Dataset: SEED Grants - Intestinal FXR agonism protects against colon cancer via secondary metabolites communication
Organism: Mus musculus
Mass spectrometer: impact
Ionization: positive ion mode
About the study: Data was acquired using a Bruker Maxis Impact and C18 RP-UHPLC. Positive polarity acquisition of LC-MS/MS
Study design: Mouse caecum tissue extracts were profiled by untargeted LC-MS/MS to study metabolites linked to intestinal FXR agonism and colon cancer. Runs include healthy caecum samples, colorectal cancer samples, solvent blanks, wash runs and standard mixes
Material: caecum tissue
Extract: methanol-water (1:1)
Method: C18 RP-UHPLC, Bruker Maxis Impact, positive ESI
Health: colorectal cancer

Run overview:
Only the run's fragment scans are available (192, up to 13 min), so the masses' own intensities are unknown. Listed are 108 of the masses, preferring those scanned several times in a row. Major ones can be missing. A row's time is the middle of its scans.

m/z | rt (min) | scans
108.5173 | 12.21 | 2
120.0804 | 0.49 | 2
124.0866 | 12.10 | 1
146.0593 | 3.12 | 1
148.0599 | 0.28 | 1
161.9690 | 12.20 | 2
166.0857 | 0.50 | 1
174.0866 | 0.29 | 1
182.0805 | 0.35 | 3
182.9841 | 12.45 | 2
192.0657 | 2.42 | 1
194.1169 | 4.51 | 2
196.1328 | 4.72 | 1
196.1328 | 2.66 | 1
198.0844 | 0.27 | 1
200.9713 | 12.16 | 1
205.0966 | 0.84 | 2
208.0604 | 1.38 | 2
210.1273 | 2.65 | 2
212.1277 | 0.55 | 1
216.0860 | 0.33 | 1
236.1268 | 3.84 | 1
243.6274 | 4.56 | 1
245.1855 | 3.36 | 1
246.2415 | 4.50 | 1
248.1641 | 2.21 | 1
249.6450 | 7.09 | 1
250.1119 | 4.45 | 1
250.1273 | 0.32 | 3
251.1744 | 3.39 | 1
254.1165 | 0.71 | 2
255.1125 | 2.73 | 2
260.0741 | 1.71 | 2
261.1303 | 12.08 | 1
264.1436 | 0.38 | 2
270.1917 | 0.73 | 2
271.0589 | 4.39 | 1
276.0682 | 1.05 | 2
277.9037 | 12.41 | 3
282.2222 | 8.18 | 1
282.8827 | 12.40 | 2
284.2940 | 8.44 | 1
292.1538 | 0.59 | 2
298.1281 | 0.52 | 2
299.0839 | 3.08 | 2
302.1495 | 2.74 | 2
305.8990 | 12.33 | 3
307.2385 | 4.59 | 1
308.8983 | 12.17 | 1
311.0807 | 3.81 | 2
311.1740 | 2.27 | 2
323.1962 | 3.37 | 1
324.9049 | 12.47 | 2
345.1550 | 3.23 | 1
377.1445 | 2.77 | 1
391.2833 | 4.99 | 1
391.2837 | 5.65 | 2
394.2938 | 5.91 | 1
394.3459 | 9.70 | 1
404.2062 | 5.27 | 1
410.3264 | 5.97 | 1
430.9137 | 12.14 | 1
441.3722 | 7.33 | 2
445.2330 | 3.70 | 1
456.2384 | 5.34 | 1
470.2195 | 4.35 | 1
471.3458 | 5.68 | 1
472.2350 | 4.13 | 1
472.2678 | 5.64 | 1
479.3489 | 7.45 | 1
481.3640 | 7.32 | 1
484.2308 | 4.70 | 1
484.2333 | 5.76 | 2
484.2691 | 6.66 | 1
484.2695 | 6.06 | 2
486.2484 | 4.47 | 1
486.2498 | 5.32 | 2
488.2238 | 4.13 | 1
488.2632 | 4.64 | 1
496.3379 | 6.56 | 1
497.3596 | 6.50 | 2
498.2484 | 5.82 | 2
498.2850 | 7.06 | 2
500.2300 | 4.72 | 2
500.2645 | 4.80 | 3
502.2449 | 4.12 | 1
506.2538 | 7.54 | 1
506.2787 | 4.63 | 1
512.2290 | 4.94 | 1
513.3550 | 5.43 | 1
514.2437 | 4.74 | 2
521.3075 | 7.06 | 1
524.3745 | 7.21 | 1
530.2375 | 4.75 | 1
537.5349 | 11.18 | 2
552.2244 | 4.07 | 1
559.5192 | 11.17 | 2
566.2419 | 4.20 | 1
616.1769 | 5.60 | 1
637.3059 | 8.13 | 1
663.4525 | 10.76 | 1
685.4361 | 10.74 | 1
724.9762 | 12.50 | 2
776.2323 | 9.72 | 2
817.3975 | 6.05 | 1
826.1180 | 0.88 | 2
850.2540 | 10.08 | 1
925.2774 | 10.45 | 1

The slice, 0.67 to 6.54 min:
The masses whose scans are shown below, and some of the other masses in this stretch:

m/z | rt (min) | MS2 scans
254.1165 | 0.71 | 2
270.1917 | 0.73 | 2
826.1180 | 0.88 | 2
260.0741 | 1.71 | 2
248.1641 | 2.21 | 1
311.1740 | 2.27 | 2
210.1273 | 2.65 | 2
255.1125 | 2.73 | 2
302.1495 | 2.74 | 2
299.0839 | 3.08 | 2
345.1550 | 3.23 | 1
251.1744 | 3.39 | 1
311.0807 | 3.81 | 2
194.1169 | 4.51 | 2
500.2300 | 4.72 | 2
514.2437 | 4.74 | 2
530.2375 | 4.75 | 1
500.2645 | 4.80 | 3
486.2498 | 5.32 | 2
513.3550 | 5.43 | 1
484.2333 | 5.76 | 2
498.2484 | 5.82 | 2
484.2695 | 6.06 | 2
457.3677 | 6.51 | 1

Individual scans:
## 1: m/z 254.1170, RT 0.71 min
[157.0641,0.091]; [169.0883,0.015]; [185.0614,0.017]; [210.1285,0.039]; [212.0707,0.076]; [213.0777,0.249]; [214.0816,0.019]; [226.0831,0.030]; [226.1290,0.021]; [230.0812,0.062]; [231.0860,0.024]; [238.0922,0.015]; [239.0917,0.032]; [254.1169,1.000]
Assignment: Mass differences fit C3H6 to 212.0707, CO2 to 210.1285. Formula candidates: C16H16NO2+ 0.92. If right, neutral C16H15NO2, [M+H]+. Under C16H16NO2+: assigned product ions: 212.0707 C13H10NO2+, 157.0641 C11H9O+.

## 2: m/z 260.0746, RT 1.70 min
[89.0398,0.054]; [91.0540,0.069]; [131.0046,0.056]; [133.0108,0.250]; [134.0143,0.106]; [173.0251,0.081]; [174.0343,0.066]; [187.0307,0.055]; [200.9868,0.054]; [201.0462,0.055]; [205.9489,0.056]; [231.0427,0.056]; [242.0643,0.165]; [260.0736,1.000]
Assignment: Tentative composition C14H14NO2S+. A better scan would help confirm this.

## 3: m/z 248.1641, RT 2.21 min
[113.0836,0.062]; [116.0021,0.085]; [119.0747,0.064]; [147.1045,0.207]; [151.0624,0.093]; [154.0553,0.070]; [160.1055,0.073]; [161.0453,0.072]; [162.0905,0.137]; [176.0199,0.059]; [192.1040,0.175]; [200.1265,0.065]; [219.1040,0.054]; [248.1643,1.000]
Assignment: Tentative composition C15H22NO2+.

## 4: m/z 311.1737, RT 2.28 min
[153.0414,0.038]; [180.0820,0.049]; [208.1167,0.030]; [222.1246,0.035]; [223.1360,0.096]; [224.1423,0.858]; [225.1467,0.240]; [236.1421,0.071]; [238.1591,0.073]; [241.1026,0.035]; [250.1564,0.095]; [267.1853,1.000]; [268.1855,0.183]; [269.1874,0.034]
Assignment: Formula candidates: C19H23N2O2+ 0.25.

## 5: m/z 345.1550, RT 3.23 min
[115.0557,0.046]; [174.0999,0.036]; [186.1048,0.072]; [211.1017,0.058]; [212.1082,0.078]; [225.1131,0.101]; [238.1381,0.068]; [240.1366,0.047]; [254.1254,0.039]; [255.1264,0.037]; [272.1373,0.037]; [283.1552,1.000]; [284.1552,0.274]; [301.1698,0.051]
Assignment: C17H21N4O4+; most likely C17H20N4O4 as [M+H]+. No structure assigned. Estimated probability 0.74.
Annotated peaks:
m/z 225.1131 C13H13N4+
m/z 283.1552 C16H19N4O+

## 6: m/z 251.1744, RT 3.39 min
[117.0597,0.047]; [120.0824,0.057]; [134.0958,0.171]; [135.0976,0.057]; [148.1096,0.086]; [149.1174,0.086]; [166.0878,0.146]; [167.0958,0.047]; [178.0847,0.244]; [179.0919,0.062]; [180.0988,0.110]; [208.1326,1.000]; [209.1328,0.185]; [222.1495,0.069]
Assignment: Low-mass fragments fit 134.0958 C9H12N+.

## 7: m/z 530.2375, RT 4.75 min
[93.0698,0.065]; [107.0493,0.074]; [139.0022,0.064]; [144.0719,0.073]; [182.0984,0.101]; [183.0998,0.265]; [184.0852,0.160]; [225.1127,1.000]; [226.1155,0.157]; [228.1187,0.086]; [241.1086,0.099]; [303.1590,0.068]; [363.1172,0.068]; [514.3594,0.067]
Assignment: Low-mass fragments fit 107.0493 C7H7O+, 93.0698 C7H9+.

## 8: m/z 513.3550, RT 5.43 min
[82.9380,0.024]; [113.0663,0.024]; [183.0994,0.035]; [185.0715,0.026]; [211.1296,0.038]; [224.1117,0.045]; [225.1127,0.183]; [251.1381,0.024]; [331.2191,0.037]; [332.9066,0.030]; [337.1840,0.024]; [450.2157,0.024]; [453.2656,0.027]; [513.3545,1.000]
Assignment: Tentative composition C30H50NaO5+. Another ion of the same compound would help confirm this.

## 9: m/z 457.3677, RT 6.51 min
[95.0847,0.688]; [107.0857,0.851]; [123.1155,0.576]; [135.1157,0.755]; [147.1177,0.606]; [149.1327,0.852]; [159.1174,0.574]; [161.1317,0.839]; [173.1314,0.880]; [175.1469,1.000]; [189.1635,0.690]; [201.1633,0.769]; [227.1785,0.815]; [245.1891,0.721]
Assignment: C30H49O3+; most likely C30H48O3 as [M+H]+. No structure assigned. Estimated probability 0.73.
Annotated peaks:
m/z 95.0847 C7H11+
m/z 107.0857 C8H11+
m/z 135.1157 C10H15+
m/z 149.1327 C11H17+
m/z 159.1174 C12H15+
m/z 161.1317 C12H17+
m/z 173.1314 C13H17+
m/z 175.1469 C13H19+
m/z 189.1635 C14H21+
m/z 201.1633 C15H21+
m/z 227.1785 C17H23+
m/z 245.1891 C17H25O+

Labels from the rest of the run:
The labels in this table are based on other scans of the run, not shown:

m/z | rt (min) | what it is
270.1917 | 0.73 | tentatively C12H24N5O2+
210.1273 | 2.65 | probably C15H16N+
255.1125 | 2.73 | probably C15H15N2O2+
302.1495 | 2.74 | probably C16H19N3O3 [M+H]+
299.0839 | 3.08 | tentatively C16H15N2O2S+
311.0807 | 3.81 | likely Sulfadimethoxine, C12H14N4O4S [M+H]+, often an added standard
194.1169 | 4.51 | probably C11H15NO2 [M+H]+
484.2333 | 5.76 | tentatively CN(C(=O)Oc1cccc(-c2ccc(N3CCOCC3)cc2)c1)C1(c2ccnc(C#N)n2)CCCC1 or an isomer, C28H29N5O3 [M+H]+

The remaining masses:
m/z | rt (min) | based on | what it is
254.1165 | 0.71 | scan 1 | not assigned
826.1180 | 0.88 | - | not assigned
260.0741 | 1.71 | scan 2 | tentatively C14H14NO2S+
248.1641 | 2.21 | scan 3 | tentatively C15H22NO2+
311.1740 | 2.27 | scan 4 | not assigned
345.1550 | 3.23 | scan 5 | probably C17H20N4O4 [M+H]+
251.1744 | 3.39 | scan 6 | not assigned
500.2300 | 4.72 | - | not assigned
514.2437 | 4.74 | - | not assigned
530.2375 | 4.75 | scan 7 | not assigned
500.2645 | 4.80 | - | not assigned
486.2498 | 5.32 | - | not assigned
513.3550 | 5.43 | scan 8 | tentatively C30H50NaO5+
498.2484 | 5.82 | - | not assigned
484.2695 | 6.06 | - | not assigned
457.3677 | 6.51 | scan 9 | probably C30H48O3 [M+H]+